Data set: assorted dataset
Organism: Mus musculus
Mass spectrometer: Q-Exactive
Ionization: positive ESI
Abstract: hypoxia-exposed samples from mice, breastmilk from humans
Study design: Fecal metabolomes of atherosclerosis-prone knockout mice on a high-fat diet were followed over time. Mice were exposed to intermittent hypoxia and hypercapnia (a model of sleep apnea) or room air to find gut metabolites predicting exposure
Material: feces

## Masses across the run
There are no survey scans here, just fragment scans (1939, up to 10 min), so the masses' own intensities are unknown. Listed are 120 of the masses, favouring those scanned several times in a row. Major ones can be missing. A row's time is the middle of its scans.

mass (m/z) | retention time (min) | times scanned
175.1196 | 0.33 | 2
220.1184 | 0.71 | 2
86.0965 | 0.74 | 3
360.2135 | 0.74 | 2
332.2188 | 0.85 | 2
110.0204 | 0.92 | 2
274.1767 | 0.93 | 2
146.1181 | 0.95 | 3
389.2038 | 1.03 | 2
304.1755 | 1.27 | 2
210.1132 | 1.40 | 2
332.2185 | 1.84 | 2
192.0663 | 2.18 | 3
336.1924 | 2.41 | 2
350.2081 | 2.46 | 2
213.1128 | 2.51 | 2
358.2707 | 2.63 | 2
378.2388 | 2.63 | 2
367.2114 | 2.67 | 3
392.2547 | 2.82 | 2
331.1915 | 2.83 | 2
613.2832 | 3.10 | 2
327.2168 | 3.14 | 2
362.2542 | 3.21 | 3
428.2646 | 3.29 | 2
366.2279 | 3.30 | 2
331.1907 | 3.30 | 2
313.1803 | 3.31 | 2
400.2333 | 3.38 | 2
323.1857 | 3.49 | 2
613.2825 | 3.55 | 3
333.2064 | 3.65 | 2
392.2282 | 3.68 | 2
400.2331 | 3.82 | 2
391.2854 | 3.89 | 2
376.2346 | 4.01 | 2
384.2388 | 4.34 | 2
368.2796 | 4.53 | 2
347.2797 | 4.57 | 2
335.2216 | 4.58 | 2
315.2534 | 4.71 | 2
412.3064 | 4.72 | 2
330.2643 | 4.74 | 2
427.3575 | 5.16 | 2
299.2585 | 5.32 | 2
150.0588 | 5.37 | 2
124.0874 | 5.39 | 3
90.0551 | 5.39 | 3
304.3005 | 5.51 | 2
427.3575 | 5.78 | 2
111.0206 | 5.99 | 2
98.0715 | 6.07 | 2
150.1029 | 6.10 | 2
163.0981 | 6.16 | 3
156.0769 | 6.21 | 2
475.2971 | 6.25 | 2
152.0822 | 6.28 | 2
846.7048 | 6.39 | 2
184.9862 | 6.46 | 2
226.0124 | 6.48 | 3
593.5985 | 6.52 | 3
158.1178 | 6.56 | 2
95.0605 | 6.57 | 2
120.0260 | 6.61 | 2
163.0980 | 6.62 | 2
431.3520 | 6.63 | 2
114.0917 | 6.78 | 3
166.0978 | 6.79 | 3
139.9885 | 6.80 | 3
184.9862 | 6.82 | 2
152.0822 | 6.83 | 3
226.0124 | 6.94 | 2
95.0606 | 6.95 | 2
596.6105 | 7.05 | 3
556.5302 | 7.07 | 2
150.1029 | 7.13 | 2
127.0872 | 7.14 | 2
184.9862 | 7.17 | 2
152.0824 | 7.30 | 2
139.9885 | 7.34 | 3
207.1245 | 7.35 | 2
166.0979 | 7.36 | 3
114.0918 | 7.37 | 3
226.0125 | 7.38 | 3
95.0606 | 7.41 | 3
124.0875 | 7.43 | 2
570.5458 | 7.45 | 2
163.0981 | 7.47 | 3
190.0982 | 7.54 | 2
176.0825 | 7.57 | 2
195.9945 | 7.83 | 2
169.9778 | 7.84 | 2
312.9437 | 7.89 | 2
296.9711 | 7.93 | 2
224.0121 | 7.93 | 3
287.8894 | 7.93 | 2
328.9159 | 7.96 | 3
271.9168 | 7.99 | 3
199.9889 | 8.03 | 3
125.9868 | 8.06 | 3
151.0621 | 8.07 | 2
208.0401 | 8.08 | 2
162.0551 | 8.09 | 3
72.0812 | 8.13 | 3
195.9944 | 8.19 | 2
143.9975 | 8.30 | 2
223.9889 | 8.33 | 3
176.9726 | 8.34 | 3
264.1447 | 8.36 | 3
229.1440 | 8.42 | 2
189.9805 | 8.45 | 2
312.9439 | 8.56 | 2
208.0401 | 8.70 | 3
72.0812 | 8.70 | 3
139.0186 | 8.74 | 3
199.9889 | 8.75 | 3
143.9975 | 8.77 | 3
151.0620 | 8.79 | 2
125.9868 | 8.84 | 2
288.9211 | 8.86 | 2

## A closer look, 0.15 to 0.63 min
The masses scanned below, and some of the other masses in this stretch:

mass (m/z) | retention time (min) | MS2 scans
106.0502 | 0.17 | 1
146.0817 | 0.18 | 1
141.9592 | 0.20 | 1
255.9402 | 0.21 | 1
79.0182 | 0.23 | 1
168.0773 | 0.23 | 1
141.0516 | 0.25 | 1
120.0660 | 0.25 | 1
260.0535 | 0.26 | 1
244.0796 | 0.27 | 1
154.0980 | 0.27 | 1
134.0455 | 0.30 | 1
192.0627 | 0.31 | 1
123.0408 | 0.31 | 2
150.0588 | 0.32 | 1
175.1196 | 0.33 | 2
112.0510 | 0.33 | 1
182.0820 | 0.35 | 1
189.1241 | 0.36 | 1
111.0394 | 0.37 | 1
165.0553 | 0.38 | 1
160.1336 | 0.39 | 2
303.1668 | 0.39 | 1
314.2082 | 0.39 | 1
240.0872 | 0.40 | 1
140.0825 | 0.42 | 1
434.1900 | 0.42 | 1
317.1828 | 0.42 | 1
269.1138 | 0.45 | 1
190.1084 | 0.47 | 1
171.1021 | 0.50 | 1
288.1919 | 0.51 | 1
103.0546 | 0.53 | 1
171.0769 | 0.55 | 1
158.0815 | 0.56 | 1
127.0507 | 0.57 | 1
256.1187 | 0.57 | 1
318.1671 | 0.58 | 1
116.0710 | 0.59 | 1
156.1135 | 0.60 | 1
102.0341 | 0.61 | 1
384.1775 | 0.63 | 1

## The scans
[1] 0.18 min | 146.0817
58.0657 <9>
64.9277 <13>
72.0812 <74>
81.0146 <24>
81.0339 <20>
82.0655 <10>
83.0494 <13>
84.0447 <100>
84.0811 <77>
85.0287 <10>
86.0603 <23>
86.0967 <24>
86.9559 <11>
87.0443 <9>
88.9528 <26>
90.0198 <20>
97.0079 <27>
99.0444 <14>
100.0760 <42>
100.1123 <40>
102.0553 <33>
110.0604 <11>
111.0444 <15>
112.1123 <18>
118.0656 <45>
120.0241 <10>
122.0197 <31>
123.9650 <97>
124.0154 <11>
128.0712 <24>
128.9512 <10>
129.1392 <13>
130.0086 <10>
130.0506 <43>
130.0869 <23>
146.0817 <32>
Likely formula C6H11NO3 ([M+H]+, ion C6H12NO3+). Confidence 0.93.
Fragment ions: 58.0657 = C3H8N+ loss of C3H4O3; 72.0812 = C4H10N+ loss of C2H2O3; 81.0339 = C5H5O+; 82.0655 = C5H8N+ loss of CH2O2 + H2O; 83.0494 = C5H7O+ loss of CH5NO2; 84.0447 = C4H6NO+ loss of C2H6O2; 84.0811 = C5H10N+ loss of CH2O3; 85.0287 = C4H5O2+ loss of C2H7NO; 86.0603 = C4H8NO+ loss of C2H4O2; 87.0443 = C4H7O2+ loss of C2H5NO; 90.0198 = C2H4NO3+ loss of C4H8; 99.0444 = C5H7O2+ loss of CH5NO; 100.0760 = C5H10NO+ loss of CH2O2; 102.0553 = C4H8NO2+ loss of C2H4O; 110.0604 = C6H8NO+ loss of 2 H2O; 111.0444 = C6H7O2+ loss of H2O + NH3; 128.0712 = C6H10NO2+ loss of H2O; 130.0506 = C5H8NO3+ loss of CH4; 146.0817 = C6H12NO3+ precursor

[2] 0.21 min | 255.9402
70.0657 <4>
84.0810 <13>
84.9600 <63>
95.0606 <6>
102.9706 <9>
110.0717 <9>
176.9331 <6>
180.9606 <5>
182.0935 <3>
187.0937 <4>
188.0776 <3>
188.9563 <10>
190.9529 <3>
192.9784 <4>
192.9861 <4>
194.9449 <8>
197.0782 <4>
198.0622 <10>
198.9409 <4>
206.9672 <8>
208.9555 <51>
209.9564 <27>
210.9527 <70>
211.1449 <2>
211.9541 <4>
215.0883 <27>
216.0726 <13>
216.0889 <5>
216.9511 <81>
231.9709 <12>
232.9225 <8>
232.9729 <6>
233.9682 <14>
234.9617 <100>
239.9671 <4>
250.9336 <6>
Likely inorganic or metal-containing ion. Confidence 0.80.

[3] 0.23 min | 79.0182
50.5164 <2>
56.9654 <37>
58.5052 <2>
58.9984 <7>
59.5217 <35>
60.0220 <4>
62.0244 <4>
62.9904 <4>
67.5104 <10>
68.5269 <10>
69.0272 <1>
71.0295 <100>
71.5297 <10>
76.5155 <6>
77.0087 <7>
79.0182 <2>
Best ion formula, uncertain: C5H3O+. Possibly formed in the source. Much of the strong signal is not assigned to this ion.

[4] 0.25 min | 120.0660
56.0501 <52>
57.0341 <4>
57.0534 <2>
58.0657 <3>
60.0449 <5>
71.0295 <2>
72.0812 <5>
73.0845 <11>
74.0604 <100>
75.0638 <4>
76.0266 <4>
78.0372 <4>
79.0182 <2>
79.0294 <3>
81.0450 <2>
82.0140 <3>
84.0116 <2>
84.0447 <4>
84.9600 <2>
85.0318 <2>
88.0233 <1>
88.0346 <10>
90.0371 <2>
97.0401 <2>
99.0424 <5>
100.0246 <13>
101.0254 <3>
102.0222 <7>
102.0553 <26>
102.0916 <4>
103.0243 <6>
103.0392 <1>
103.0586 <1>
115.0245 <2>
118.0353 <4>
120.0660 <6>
Likely formula C4H9NO3 ([M+H]+, ion C4H10NO3+). Confidence 0.95.
Chance of each structure for C4H9NO3 [M+H]+: threonine, CC(O)C(N)C(=O)O: 15%; other: 85%
Fragment ions: 56.0501 = C3H6N+ loss of CH2O2 + H2O; 60.0449 = C2H6NO+ loss of C2H4O2; 74.0604 = C3H8NO+ loss of CH2O2; 84.0447 = C4H6NO+ loss of 2 H2O; 102.0553 = C4H8NO2+ loss of H2O; 120.0660 = C4H10NO3+ precursor

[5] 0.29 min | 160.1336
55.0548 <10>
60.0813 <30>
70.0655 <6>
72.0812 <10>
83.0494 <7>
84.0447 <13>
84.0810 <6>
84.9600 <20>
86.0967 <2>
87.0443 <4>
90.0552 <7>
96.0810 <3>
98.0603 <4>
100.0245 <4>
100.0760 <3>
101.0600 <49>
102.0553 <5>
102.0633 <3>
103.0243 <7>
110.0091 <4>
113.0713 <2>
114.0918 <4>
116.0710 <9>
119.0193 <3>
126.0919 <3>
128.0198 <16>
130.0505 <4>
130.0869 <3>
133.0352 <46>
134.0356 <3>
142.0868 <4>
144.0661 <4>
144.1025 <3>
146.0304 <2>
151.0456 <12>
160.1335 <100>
Composition C8H18NO2+; not identified further. Confidence 0.94.
Fragment ions: 55.0548 = C4H7+; 60.0813 = C3H10N+; 70.0655 = C4H8N+ loss of C4H10O2; 72.0812 = C4H10N+ loss of C4H8O2; 83.0494 = C5H7O+; 84.0447 = C4H6NO+; 84.0810 = C5H10N+ loss of C3H8O2; 86.0967 = C5H12N+ loss of C3H6O2; 87.0443 = C4H7O2+ loss of C4H11N; 90.0552 = C3H8NO2+ loss of C5H10; 96.0810 = C6H10N+; 98.0603 = C5H8NO+; 100.0760 = C5H10NO+ loss of C3H8O; 101.0600 = C5H9O2+ loss of C3H9N; 102.0553 = C4H8NO2+ loss of C4H10; 114.0918 = C6H12NO+ loss of C2H6O; 116.0710 = C5H10NO2+ loss of C3H8; 126.0919 = C7H12NO+; 130.0869 = C6H12NO2+ loss of C2H6; 144.1025 = C7H14NO2+ loss of CH4; 160.1335 = C8H18NO2+ precursor

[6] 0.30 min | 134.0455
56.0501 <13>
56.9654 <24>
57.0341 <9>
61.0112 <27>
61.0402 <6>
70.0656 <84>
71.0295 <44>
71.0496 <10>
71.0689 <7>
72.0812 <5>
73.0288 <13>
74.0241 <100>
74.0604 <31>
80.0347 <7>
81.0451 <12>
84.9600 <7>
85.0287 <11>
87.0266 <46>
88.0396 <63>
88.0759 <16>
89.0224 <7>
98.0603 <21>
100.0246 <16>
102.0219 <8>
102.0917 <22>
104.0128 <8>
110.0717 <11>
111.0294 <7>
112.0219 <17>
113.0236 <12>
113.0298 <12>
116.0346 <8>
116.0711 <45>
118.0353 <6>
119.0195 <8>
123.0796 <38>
[M+H]+ of C4H7NO4, probably Aspartic acid, NC(CC(=O)O)C(=O)O.

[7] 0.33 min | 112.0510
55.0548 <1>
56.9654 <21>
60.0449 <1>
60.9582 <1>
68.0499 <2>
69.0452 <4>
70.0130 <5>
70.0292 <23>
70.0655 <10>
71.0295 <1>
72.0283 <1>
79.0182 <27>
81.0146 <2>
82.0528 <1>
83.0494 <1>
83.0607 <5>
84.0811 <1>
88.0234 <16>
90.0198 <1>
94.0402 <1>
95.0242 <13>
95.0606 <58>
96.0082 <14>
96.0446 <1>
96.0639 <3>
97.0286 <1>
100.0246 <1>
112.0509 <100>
Likely formula C4H5N3O ([M+H]+, ion C4H6N3O+).

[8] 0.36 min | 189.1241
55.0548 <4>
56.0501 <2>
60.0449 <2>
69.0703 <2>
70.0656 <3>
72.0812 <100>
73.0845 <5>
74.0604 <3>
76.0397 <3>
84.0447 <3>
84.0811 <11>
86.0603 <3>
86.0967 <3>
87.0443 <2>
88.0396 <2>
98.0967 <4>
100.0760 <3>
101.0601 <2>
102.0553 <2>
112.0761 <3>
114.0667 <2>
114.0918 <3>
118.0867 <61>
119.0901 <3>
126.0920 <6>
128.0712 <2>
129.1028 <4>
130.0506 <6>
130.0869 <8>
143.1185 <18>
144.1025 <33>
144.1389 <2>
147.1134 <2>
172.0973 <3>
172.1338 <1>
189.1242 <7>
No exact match. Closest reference: Gly-Val, CC(C)C(NC(=O)CN)C(=O)O ([M+H]+ 175.1077), shifted by +14.0157 (+CH2). Formula C8H16N2O3, [M+H]+. The formula is firmer than the structure.
Fragment ions: 55.0548 = C4H7+; 69.0703 = C5H9+; 70.0656 = C4H8N+; 72.0812 = C4H10N+; 84.0447 = C4H6NO+; 84.0811 = C5H10N+; 86.0967 = C5H12N+; 87.0443 = C4H7O2+; 98.0967 = C6H12N+ loss of C2H5NO3; 101.0601 = C5H9O2+ loss of C3H8N2O; 112.0761 = C6H10NO+ loss of C2H7NO2; 118.0867 = C5H12NO2+ loss of C3H5NO; 128.0712 = C6H10NO2+ loss of C2H7NO; 129.1028 = C6H13N2O+ loss of C2H4O2; 130.0869 = C6H12NO2+ loss of C2H5NO; 143.1185 = C7H15N2O+ loss of CH2O2; 144.1025 = C7H14NO2+ loss of CH3NO; 189.1242 = C8H17N2O3+ precursor

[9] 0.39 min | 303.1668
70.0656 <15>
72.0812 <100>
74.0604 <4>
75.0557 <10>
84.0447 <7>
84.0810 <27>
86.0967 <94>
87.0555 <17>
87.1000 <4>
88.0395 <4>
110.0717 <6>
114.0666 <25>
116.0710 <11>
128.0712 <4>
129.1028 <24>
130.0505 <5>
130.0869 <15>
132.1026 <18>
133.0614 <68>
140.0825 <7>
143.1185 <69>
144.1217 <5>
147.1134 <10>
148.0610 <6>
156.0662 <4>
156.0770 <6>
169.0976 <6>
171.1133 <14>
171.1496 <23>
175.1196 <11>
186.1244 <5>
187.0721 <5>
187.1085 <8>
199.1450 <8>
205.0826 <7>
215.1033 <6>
Likely formula C12H22N4O5 ([M+H]+, ion C12H23N4O5+). Confidence 0.96. Likely class: Polypeptides.
Fragment ions: 70.0656 = C4H8N+; 72.0812 = C4H10N+; 74.0604 = C3H8NO+; 75.0557 = C2H7N2O+; 84.0447 = C4H6NO+; 84.0810 = C5H10N+; 86.0967 = C5H12N+; 87.0555 = C3H7N2O+; 88.0395 = C3H6NO2+; 110.0717 = C5H8N3+; 114.0666 = C4H8N3O+; 116.0710 = C5H10NO2+; 128.0712 = C6H10NO2+; 129.1028 = C6H13N2O+; 130.0505 = C5H8NO3+; 130.0869 = C6H12NO2+; 132.1026 = C6H14NO2+; 133.0614 = C4H9N2O3+; 140.0825 = C6H10N3O+; 143.1185 = C7H15N2O+; 147.1134 = C6H15N2O2+; 148.0610 = C5H10NO4+; 156.0662 = C7H10NO3+; 156.0770 = C6H10N3O2+; 169.0976 = C8H13N2O2+; 171.1133 = C8H15N2O2+; 171.1496 = C9H19N2O+; 175.1196 = C6H15N4O2+; 186.1244 = C8H16N3O2+; 187.0721 = C7H11N2O4+; 187.1085 = C8H15N2O3+; 199.1450 = C10H19N2O2+; 205.0826 = C7H13N2O5+ loss of C5H10N2; 215.1033 = C9H15N2O4+ loss of C3H8N2O

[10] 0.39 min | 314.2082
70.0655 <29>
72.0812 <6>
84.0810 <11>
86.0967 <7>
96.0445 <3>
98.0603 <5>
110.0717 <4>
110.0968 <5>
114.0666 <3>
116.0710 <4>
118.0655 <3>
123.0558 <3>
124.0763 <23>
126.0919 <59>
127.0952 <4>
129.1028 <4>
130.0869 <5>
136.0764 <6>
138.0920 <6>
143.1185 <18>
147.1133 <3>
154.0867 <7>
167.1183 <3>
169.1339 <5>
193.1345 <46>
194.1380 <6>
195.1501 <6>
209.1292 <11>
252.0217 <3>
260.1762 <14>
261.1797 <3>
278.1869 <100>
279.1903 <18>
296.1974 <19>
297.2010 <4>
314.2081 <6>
Best ion formula, uncertain: C15H28N3O4+. Confidence 0.88.
Fragment ions: 70.0655 = C4H8N+; 72.0812 = C4H10N+; 84.0810 = C5H10N+; 86.0967 = C5H12N+; 98.0603 = C5H8NO+; 110.0968 = C7H12N+; 124.0763 = C7H10NO+; 126.0919 = C7H12NO+; 129.1028 = C6H13N2O+; 130.0869 = C6H12NO2+; 136.0764 = C8H10NO+; 138.0920 = C8H12NO+; 143.1185 = C7H15N2O+; 154.0867 = C8H12NO2+; 169.1339 = C9H17N2O+; 193.1345 = C11H17N2O+; 195.1501 = C11H19N2O+; 209.1292 = C11H17N2O2+; 260.1762 = C15H22N3O+ loss of 3 H2O; 278.1869 = C15H24N3O2+ loss of 2 H2O; 296.1974 = C15H26N3O3+ loss of H2O; 314.2081 = C15H28N3O4+ precursor

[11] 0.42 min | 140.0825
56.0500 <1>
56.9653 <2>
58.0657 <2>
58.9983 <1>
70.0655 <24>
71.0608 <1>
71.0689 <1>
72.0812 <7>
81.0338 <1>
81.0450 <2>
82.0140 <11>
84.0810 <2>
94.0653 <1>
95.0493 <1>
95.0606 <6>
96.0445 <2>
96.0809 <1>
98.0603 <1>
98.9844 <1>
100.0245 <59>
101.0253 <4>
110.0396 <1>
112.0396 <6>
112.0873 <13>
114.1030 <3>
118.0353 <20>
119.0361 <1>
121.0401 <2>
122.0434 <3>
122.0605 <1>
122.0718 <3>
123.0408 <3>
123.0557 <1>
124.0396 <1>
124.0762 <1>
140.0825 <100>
Likely formula C6H9N3O ([M+H]+, ion C6H10N3O+).

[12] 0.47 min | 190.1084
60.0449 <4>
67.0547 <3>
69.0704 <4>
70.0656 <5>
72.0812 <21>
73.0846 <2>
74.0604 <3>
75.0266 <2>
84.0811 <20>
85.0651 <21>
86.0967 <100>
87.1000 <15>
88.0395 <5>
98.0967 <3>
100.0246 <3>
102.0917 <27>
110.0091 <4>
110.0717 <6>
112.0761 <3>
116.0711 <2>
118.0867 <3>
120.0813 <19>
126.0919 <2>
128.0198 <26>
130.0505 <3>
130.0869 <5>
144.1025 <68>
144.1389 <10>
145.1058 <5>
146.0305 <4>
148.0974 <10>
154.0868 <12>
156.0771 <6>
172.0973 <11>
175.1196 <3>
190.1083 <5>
Composition C8H16NO4+; not identified further. Confidence 0.99. Likely class: Carboxylic acids and derivatives.
Fragment ions: 60.0449 = C2H6NO+; 69.0704 = C5H9+; 70.0656 = C4H8N+; 72.0812 = C4H10N+; 84.0811 = C5H10N+; 85.0651 = C5H9O+; 86.0967 = C5H12N+; 88.0395 = C3H6NO2+; 102.0917 = C5H12NO+ loss of C3H4O3; 130.0869 = C6H12NO2+ loss of C2H4O2; 144.1025 = C7H14NO2+ loss of CH2O2; 148.0974 = C6H14NO3+ loss of C2H2O; 154.0868 = C8H12NO2+ loss of 2 H2O; 172.0973 = C8H14NO3+ loss of H2O; 190.1083 = C8H16NO4+ precursor

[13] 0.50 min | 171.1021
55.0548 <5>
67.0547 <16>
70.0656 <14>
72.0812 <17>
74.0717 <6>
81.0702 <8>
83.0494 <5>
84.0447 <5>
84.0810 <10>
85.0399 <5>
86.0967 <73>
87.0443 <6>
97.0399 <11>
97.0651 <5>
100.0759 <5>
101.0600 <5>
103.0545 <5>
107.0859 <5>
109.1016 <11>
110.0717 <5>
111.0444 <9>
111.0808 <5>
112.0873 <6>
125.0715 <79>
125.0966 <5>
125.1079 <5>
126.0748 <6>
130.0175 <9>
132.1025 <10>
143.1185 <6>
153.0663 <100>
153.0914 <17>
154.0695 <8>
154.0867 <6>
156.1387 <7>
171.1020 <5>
Losses from the precursor: H2O to 153.0914. Fragments with one fitting formula: 125.0715 C6H9N2O+, 112.0873 C5H10N3+, 111.0444 C6H7O2+, 109.1016 C8H13+, 107.0859 C8H11+, 97.0651 C6H9O+, 97.0399 C4H5N2O+, 87.0443 C4H7O2+, 81.0702 C6H9+, 67.0547 C5H7+.

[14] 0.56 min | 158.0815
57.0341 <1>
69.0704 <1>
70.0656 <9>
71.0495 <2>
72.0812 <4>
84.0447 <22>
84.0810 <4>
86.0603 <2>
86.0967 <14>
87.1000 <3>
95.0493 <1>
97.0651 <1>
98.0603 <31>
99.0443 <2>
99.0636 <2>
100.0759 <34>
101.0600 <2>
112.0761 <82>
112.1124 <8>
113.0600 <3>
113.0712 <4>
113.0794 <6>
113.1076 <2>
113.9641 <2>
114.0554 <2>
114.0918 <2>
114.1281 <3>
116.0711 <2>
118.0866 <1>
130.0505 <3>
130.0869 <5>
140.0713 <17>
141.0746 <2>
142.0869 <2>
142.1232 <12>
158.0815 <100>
Likely formula C7H11NO3 ([M+H]+, ion C7H12NO3+). Confidence 0.81.
Chance of each structure for C7H11NO3 [M+H]+: 1-ethyl-5-oxopyrrolidine-2-carboxylic acid, CCN1C(=O)CCC1C(=O)O: 15%; N-acetylproline, CC(=O)N1CCCC1C(=O)O: 3%; other: 82%
Fragment ions: 70.0656 = C4H8N+ loss of C3H4O3; 72.0812 = C4H10N+ loss of C3H2O3; 84.0447 = C4H6NO+ loss of C3H6O2; 84.0810 = C5H10N+ loss of C2H2O3; 86.0967 = C5H12N+ loss of C2O3; 98.0603 = C5H8NO+ loss of C2H4O2; 100.0759 = C5H10NO+ loss of C2H2O2; 112.0761 = C6H10NO+ loss of CH2O2; 130.0869 = C6H12NO2+ loss of CO; 140.0713 = C7H10NO2+ loss of H2O; 158.0815 = C7H12NO3+ precursor

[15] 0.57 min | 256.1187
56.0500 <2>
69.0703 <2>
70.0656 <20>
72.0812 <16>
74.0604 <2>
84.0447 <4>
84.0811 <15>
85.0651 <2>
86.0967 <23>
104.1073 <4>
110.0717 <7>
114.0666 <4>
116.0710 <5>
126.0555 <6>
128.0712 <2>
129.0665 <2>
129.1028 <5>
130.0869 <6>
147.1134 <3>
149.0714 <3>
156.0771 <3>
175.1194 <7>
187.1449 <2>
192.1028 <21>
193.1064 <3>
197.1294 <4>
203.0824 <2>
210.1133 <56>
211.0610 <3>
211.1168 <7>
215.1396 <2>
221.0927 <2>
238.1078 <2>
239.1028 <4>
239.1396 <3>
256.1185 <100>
Best ion formula, uncertain: C12H18NO5+. Confidence 0.70.
Fragment ions: 56.0500 = C3H6N+; 70.0656 = C4H8N+; 72.0812 = C4H10N+; 84.0447 = C4H6NO+; 84.0811 = C5H10N+; 86.0967 = C5H12N+; 104.1073 = C5H14NO+; 116.0710 = C5H10NO2+; 126.0555 = C6H8NO2+; 130.0869 = C6H12NO2+; 192.1028 = C11H14NO2+ loss of CH2O2 + H2O; 210.1133 = C11H16NO3+ loss of CH2O2; 211.0610 = C10H11O5+ loss of C2H7N; 256.1185 = C12H18NO5+ precursor

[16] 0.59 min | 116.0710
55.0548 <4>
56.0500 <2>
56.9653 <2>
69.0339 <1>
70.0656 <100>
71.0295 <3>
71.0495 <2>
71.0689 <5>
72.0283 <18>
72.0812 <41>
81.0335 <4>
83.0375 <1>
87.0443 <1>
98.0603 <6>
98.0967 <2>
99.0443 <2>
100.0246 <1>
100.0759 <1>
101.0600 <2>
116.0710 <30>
Composition C5H10NO2+; not identified further. Confidence 1.00. Likely class: Carboxylic acids and derivatives. Possibly formed in the source.
Fragment ions: 55.0548 = C4H7+ loss of CH3NO2; 70.0656 = C4H8N+ loss of CH2O2; 72.0812 = C4H10N+ loss of CO2; 81.0335 = C5H5O+ loss of H2O + NH3; 98.0603 = C5H8NO+ loss of H2O; 116.0710 = C5H10NO2+ precursor

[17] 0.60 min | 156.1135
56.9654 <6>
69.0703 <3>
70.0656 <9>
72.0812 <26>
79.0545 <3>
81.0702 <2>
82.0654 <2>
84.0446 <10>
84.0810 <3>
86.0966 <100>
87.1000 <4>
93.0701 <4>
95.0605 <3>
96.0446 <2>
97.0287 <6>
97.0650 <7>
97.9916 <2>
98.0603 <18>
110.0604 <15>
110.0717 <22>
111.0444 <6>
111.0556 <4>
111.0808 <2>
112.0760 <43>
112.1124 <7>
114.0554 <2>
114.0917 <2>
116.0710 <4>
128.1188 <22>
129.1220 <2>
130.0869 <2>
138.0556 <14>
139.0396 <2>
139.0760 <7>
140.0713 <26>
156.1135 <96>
Composition C7H14N3O+; not identified further. Confidence 0.95.
Fragment ions: 70.0656 = C4H8N+ loss of C3H6N2O; 72.0812 = C4H10N+ loss of C3H4N2O; 84.0446 = C4H6NO+ loss of C3H8N2; 86.0966 = C5H12N+ loss of C2H2N2O; 97.0650 = C6H9O+ loss of CH5N3; 98.0603 = C5H8NO+ loss of C2H6N2; 110.0604 = C6H8NO+ loss of CH6N2; 110.0717 = C5H8N3+ loss of C2H6O; 112.0760 = C6H10NO+ loss of CH4N2; 128.1188 = C6H14N3+ loss of CO; 156.1135 = C7H14N3O+ precursor

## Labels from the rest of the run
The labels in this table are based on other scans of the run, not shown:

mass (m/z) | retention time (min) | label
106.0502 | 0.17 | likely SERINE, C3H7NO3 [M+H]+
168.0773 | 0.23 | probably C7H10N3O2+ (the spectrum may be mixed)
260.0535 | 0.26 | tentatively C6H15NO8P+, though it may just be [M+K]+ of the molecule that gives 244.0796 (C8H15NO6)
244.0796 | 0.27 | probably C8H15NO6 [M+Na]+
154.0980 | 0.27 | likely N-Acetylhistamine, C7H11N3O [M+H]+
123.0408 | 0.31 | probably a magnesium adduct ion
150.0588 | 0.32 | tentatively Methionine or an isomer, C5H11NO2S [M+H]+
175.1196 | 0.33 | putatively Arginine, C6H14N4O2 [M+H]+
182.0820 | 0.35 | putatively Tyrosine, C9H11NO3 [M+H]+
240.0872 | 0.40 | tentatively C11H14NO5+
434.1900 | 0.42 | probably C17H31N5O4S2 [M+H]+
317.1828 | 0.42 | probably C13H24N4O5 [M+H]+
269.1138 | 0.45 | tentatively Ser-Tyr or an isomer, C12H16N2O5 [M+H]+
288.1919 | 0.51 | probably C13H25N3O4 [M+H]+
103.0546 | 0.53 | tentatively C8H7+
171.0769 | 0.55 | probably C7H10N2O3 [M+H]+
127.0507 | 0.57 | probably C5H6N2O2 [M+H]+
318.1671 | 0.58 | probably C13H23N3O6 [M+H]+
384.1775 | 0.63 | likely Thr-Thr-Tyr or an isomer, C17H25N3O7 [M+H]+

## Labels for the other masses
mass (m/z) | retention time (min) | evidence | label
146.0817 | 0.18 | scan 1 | probably C6H11NO3 [M+H]+
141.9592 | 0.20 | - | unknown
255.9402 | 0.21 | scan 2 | probably an inorganic or metal-containing ion
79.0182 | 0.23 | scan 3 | tentatively C5H3O+ (the spectrum may be mixed)
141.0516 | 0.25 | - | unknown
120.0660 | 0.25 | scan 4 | probably C4H9NO3 [M+H]+
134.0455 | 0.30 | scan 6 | likely Aspartic acid, C4H7NO4 [M+H]+
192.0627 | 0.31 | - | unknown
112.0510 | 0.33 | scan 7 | probably C4H5N3O [M+H]+
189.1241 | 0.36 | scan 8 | probably C8H16N2O3 [M+H]+
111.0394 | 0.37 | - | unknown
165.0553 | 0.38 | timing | probably [M+H-NH3]+ of the molecule that gives 182.0820 (putatively Tyrosine)
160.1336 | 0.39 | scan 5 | C8H18NO2+
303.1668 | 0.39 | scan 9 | probably C12H22N4O5 [M+H]+
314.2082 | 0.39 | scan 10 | tentatively C15H28N3O4+
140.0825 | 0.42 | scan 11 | probably C6H9N3O [M+H]+
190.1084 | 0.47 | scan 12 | C8H16NO4+
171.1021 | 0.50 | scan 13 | unknown
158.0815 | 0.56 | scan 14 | probably C7H11NO3 [M+H]+
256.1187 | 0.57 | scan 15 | tentatively C12H18NO5+
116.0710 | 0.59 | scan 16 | C5H10NO2+
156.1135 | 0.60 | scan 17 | C7H14N3O+
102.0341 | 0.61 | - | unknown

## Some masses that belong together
- At 0.35 min, 2 masses probably come from one molecule, putatively Tyrosine (C9H11NO3): 182.0820 [M+H]+ and 165.0553 [M+H-NH3]+.